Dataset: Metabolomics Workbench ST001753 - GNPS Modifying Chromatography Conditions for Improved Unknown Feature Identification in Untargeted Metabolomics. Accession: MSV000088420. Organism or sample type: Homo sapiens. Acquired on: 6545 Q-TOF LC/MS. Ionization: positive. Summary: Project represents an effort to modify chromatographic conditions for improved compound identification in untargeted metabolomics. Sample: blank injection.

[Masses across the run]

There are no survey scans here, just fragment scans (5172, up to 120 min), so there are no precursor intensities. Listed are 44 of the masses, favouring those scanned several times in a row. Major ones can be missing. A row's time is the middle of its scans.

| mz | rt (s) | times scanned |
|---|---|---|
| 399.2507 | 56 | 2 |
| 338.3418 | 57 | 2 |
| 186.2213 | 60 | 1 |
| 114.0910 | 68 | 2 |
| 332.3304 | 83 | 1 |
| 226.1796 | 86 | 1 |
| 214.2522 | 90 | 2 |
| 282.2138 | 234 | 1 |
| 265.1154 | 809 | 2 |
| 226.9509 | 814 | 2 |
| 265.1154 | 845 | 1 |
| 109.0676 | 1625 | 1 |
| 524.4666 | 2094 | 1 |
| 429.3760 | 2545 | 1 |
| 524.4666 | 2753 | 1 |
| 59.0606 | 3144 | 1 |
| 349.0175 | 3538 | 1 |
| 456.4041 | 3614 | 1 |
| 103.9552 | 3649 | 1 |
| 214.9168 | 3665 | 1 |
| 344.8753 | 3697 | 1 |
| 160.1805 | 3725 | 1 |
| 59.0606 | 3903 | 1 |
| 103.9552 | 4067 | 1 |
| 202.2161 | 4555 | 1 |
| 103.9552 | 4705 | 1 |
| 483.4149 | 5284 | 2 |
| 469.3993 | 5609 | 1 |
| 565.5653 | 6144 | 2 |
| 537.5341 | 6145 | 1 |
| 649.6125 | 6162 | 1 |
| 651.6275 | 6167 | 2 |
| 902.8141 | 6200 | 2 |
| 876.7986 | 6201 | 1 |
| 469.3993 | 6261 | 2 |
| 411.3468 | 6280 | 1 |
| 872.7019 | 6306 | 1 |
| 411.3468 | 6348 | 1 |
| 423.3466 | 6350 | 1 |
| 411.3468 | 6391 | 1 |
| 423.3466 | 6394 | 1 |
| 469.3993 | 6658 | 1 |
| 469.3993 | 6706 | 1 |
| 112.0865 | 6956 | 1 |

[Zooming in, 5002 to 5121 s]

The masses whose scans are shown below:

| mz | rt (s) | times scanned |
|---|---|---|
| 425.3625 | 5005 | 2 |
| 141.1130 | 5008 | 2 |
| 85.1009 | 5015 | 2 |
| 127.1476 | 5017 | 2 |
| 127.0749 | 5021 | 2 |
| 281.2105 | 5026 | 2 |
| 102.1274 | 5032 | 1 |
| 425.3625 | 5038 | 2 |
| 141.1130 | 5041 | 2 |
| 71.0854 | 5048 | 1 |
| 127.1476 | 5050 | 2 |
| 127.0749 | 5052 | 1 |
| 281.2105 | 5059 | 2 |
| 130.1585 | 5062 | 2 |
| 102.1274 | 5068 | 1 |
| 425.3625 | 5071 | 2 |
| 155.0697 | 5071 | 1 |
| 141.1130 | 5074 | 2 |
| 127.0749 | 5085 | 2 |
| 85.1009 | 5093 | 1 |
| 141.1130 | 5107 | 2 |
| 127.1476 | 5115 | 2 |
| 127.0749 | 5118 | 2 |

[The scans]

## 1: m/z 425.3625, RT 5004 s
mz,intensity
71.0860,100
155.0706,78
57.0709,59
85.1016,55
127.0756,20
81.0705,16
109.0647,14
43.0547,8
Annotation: [M+H]+ of DINCH (C26H48O4); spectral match. CC(C)CCCCCCOC(=O)C1CCCCC1C(=O)OCCCCCCC(C)C Stereochemistry is not determined.
Assigned peaks: 155.0706 C8H11O3+; 127.0756 C7H11O2+; 109.0647 C7H9O+; 85.1016 C6H13+ (piece *CCCC(C)C); 81.0705 C6H9+; 71.0860 C5H11+ (piece *CCC(C)C); 57.0709 C4H9+ (piece *CC(C)C)

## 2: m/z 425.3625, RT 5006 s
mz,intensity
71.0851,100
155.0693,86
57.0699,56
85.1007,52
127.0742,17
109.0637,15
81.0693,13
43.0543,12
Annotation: Level 2: DINCH | C26H48O4 | [M+H]+ | C1CCC(C(=O)OCCCCCCC(C)C)C(C(=O)OCCCCCCC(C)C)C1.
Assigned peaks: 155.0693 C8H11O3+; 85.1007 C6H13+ (piece *CCCC(C)C); 81.0693 C6H9+; 71.0851 C5H11+ (piece *CCC(C)C); 57.0699 C4H9+ (piece *CC(C)C)

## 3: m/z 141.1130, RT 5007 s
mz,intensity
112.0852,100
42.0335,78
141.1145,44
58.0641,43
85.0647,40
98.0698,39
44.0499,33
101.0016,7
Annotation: Tentative composition C6H13N4+. This ion alone may not settle the call.

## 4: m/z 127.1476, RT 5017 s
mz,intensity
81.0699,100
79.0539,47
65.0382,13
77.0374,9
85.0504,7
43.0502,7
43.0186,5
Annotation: No confident formula. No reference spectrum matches.

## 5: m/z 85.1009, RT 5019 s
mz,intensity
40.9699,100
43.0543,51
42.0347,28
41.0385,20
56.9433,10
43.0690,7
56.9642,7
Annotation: The ion is C6H13+.

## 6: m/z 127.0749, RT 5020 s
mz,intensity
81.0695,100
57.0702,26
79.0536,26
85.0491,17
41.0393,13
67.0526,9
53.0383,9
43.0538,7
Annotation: The ion is C7H11O2+. Confidence 1.00.
Assigned peaks: 81.0695 C6H9+ (loss of CH2O2); 79.0536 C6H7+ (loss of CH4O2); 57.0702 C4H9+ (loss of C3H2O2); 53.0383 C4H5+ (loss of C3H6O2); 43.0538 C3H7+ (loss of C4H4O2); 41.0393 C3H5+ (loss of C4H6O2)

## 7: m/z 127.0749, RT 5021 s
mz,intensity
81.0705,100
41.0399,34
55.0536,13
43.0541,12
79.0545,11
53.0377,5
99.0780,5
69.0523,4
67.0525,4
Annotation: C7H11O2+; most likely C7H10O2 as [M+H]+. No structure assigned. Confidence 0.90.
Assigned peaks: 81.0705 C6H9+ (loss of CH2O2); 79.0545 C6H7+ (loss of CH4O2); 55.0536 C4H7+ (loss of C3H4O2); 53.0377 C4H5+ (loss of C3H6O2); 43.0541 C3H7+ (loss of C4H4O2)

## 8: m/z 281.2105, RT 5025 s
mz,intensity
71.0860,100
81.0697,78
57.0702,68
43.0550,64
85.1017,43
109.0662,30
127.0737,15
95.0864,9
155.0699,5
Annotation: The ion is C17H29O3+. Confidence 0.99.
Assigned peaks: 155.0699 C8H11O3+ (loss of C9H18); 95.0864 C7H11+ (loss of C10H18O3); 85.1017 C6H13+ (loss of C11H16O3); 81.0697 C6H9+; 71.0860 C5H11+; 57.0702 C4H9+; 43.0550 C3H7+

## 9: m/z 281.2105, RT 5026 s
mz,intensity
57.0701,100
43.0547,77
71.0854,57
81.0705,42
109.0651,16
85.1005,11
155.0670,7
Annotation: The ion is C17H29O3+. Confidence 0.99.
Assigned peaks: 109.0651 C7H9O+ (loss of C10H20O2); 85.1005 C6H13+ (loss of C11H16O3); 81.0705 C6H9+; 71.0854 C5H11+; 57.0701 C4H9+; 43.0547 C3H7+

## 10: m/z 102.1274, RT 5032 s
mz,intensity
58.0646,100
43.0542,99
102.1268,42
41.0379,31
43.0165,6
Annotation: The ion is C6H16N+. Confidence 1.00. Likely class: Organonitrogen compounds.
Assigned peaks: 102.1268 C6H16N+ precursor; 58.0646 C3H8N+ (loss of C3H8); 43.0542 C3H7+ (loss of C3H9N); 41.0379 C3H5+

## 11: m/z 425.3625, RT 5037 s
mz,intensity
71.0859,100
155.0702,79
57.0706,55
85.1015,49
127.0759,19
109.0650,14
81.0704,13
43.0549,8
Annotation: [M+H]+, C26H48O4, CC(C)CCCCCCOC(=O)C1CCCCC1C(=O)OCCCCCCC(C)C, DINCH [level 2].
Assigned peaks: 155.0702 C8H11O3+; 127.0759 C7H11O2+; 109.0650 C7H9O+; 85.1015 C6H13+ (piece *CCCC(C)C); 81.0704 C6H9+; 71.0859 C5H11+ (piece *CCC(C)C); 57.0706 C4H9+ (piece *CC(C)C)

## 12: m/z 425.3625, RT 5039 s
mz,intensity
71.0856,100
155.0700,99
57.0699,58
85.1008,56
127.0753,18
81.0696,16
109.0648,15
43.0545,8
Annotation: Level 2: DINCH | C26H48O4 | [M+H]+ | CC(C)CCCCCCOC(=O)C1CCCCC1C(=O)OCCCCCCC(C)C.
Assigned peaks: 155.0700 C8H11O3+; 127.0753 C7H11O2+; 109.0648 C7H9O+; 85.1008 C6H13+ (piece *CCCC(C)C); 81.0696 C6H9+; 71.0856 C5H11+ (piece *CCC(C)C); 57.0699 C4H9+ (piece *CC(C)C)

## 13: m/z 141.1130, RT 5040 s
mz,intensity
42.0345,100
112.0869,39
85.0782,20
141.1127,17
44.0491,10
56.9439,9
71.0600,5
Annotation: Level 2: Methenamine | C6H12N4 | [M+H]+ | C1N2CN3CN1CN(C2)C3.
Assigned peaks: 141.1127 C6H13N4+ precursor; 112.0869 C5H10N3+ (loss of CH3N); 71.0600 C3H7N2+ (loss of C3H6N2); 44.0491 C2H6N+ (loss of C4H7N3); 42.0345 C2H4N+ (loss of C4H9N3)

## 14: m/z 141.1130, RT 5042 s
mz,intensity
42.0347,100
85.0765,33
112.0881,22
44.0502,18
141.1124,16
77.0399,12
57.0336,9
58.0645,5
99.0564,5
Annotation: C6H12N4, seen as [M+H]+. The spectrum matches Methenamine, C1N2CN3CN(C2)CN1C3 (MSI level 2). No standard was run, so an isomer is possible.
Assigned peaks: 141.1124 C6H13N4+ precursor; 112.0881 C5H10N3+ (loss of CH3N); 85.0765 C4H9N2+ (loss of C2H4N2); 58.0645 C3H8N+ (loss of C3H5N3); 44.0502 C2H6N+ (loss of C4H7N3); 42.0347 C2H4N+ (loss of C4H9N3)

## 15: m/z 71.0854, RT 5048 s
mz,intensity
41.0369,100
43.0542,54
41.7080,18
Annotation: The ion is C5H11+. May be an in-source fragment. Some main peaks are unassigned, so the spectrum may be mixed.

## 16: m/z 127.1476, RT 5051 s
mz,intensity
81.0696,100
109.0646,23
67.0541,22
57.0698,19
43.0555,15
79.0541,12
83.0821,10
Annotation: The ion is C9H19+. Some main peaks are unassigned, so the spectrum may be mixed.

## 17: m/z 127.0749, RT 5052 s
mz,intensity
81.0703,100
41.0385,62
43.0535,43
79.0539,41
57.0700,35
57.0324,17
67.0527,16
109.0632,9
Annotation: The ion is C7H11O2+. Confidence 1.00.
Assigned peaks: 81.0703 C6H9+ (loss of CH2O2); 79.0539 C6H7+ (loss of CH4O2); 57.0700 C4H9+ (loss of C3H2O2); 57.0324 C3H5O+ (loss of C4H6O); 43.0535 C3H7+ (loss of C4H4O2); 41.0385 C3H5+ (loss of C4H6O2)

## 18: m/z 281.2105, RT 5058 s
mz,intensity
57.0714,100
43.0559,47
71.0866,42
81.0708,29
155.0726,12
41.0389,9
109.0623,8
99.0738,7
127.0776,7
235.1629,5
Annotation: Tentative composition C17H29O3+. This spectrum alone may not be enough to confirm it.

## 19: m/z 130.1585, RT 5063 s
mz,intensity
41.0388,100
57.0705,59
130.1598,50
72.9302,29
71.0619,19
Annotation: The ion is C8H20N+. Confidence 0.98. Likely class: Organonitrogen compounds.
Assigned peaks: 130.1598 C8H20N+ precursor; 57.0705 C4H9+ (loss of C4H11N); 41.0388 C3H5+

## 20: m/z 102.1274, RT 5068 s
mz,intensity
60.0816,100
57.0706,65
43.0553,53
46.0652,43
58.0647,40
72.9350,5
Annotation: The ion is C6H16N+. Confidence 1.00. Likely class: Organonitrogen compounds.
Assigned peaks: 60.0816 C3H10N+ (loss of C3H6); 58.0647 C3H8N+ (loss of C3H8); 57.0706 C4H9+ (loss of C2H7N); 46.0652 C2H8N+ (loss of C4H8); 43.0553 C3H7+ (loss of C3H9N)

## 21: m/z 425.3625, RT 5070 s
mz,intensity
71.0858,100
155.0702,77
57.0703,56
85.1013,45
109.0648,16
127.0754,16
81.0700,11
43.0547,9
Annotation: [M+H]+ of DINCH (C26H48O4); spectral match. CC(C)CCCCCCOC(=O)C1CCCCC1C(=O)OCCCCCCC(C)C.
Assigned peaks: 155.0702 C8H11O3+; 127.0754 C7H11O2+; 109.0648 C7H9O+; 85.1013 C6H13+ (piece *CCCC(C)C); 81.0700 C6H9+; 71.0858 C5H11+ (piece *CCC(C)C); 57.0703 C4H9+ (piece *CC(C)C)

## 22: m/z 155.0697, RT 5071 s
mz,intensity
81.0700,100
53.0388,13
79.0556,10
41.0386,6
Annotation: The ion is C8H11O3+. Confidence 1.00.
Assigned peaks: 81.0700 C6H9+ (loss of C2H2O3); 53.0388 C4H5+ (loss of C4H6O3); 41.0386 C3H5+ (loss of C5H6O3)

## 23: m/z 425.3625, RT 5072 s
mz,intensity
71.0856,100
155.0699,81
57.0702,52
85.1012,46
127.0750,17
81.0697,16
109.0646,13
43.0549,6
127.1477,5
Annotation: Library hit: DINCH; C26H48O4; [M+H]+; CC(C)CCCCCCOC(=O)C1CCCCC1C(=O)OCCCCCCC(C)C.
Assigned peaks: 155.0699 C8H11O3+; 127.1477 C9H19+ (piece *CCCCCCC(C)C); 127.0750 C7H11O2+; 109.0646 C7H9O+; 85.1012 C6H13+ (piece *CCCC(C)C); 81.0697 C6H9+; 71.0856 C5H11+ (piece *CCC(C)C); 57.0702 C4H9+ (piece *CC(C)C)

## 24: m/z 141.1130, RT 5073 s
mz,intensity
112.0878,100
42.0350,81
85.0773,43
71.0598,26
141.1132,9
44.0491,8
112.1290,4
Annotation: Tentative composition C6H13N4+. This ion alone may not settle the call. Confidence 0.80.
Assigned peaks: 141.1132 C6H13N4+ precursor; 112.0878 C5H10N3+ (loss of CH3N); 71.0598 C3H7N2+ (loss of C3H6N2); 44.0491 C2H6N+ (loss of C4H7N3)

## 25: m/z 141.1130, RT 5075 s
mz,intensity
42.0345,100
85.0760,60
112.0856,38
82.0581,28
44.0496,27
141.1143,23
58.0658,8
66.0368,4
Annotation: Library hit: Methenamine; C6H12N4; [M+H]+; C1N2CN3CN1CN(C2)C3.
Assigned peaks: 141.1143 C6H13N4+ precursor; 85.0760 C4H9N2+ (loss of C2H4N2); 58.0658 C3H8N+ (loss of C3H5N3); 44.0496 C2H6N+ (loss of C4H7N3); 42.0345 C2H4N+ (loss of C4H9N3)

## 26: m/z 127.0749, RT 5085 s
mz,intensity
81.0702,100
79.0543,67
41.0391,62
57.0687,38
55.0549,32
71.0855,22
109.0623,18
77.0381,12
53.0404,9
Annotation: The ion is C7H11O2+. Confidence 1.00.
Assigned peaks: 81.0702 C6H9+ (loss of CH2O2); 79.0543 C6H7+ (loss of CH4O2); 77.0381 C6H5+; 71.0855 C5H11+ (loss of C2O2); 55.0549 C4H7+ (loss of C3H4O2); 41.0391 C3H5+ (loss of C4H6O2)

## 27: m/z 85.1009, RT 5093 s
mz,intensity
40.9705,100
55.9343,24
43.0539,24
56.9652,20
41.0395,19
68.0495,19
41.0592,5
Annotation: The ion is C6H13+. Some main peaks are unassigned, so the spectrum may be mixed.

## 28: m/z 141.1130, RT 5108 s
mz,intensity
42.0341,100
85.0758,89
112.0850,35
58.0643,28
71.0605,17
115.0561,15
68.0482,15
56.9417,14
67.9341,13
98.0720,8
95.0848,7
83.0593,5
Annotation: [M+H]+ of C6H12N4, probably Methenamine, C1N2CN3CN1CN(C2)C3. Confidence 0.89.
Possible structures for C6H12N4 [M+H]+ (probability): Methenamine, C1N2CN3CN1CN(C2)C3 (89%); none of these (11%)
Assigned peaks: 98.0720 C4H8N3+ (loss of C2H5N); 85.0758 C4H9N2+ (loss of C2H4N2); 83.0593 C4H7N2+ (loss of C2H6N2); 71.0605 C3H7N2+ (loss of C3H6N2); 58.0643 C3H8N+ (loss of C3H5N3); 42.0341 C2H4N+ (loss of C4H9N3)

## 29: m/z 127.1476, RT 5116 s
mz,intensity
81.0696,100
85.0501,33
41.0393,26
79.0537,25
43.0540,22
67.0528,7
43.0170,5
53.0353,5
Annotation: Tentative composition C9H19+. This spectrum alone may not be enough to confirm it. Some main peaks are unassigned, so the spectrum may be mixed.

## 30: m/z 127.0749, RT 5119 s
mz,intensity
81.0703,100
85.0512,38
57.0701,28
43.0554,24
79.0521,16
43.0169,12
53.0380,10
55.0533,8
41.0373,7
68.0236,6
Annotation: C7H11O2+; most likely C7H10O2 as [M+H]+. No structure assigned. Confidence 0.89.
Assigned peaks: 81.0703 C6H9+ (loss of CH2O2); 57.0701 C4H9+ (loss of C3H2O2); 55.0533 C4H7+ (loss of C3H4O2); 53.0380 C4H5+ (loss of C3H6O2); 43.0554 C3H7+ (loss of C4H4O2); 43.0169 C2H3O+ (loss of C5H8O)

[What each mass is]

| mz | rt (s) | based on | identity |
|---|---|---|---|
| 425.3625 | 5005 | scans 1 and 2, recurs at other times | putatively DINCH, C26H48O4 [M+H]+, usually a lab contaminant (perhaps background, or a peak's tail) |
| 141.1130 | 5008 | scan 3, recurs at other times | tentatively C6H13N4+ (perhaps background, or a peak's tail) |
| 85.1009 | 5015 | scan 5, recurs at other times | probably C6H13+ (perhaps background, or a peak's tail) |
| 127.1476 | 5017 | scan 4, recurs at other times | unlabelled (perhaps background, or a peak's tail) |
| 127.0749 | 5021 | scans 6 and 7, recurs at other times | probably C7H10O2 [M+H]+ (perhaps background, or a peak's tail) |
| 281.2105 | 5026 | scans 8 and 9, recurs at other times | C17H29O3+ (perhaps background, or a peak's tail) |
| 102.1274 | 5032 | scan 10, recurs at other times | C6H16N+ (perhaps background, or a peak's tail) |
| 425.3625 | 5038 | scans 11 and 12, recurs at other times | putatively DINCH, C26H48O4 [M+H]+, usually a lab contaminant (perhaps background, or a peak's tail) |
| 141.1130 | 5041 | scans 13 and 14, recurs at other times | putatively Methenamine, C6H12N4 [M+H]+, usually a lab contaminant (perhaps background, or a peak's tail) |
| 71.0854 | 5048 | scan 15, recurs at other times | probably C5H11+ (the spectrum may be mixed) (perhaps background, or a peak's tail) |
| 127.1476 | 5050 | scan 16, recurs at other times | probably C9H19+ (the spectrum may be mixed) (perhaps background, or a peak's tail) |
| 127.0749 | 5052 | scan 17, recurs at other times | C7H11O2+ (perhaps background, or a peak's tail) |
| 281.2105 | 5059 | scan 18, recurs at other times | tentatively C17H29O3+ (perhaps background, or a peak's tail) |
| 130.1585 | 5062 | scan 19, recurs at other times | C8H20N+ (perhaps background, or a peak's tail) |
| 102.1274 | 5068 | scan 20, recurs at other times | C6H16N+ (perhaps background, or a peak's tail) |
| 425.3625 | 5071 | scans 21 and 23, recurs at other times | putatively DINCH, C26H48O4 [M+H]+, usually a lab contaminant (perhaps background, or a peak's tail) |
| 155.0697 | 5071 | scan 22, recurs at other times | C8H11O3+ (perhaps background, or a peak's tail) |
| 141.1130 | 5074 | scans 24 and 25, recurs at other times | putatively Methenamine, C6H12N4 [M+H]+, usually a lab contaminant (perhaps background, or a peak's tail) |
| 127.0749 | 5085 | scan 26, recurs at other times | C7H11O2+ (perhaps background, or a peak's tail) |
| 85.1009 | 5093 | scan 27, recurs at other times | probably C6H13+ (the spectrum may be mixed) (perhaps background, or a peak's tail) |
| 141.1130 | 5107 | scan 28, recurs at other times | likely Methenamine, C6H12N4 [M+H]+, usually a lab contaminant (perhaps background, or a peak's tail) |
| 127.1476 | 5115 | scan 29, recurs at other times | tentatively C9H19+ (the spectrum may be mixed) (perhaps background, or a peak's tail) |
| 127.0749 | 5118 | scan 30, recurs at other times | probably C7H10O2 [M+H]+ (perhaps background, or a peak's tail) |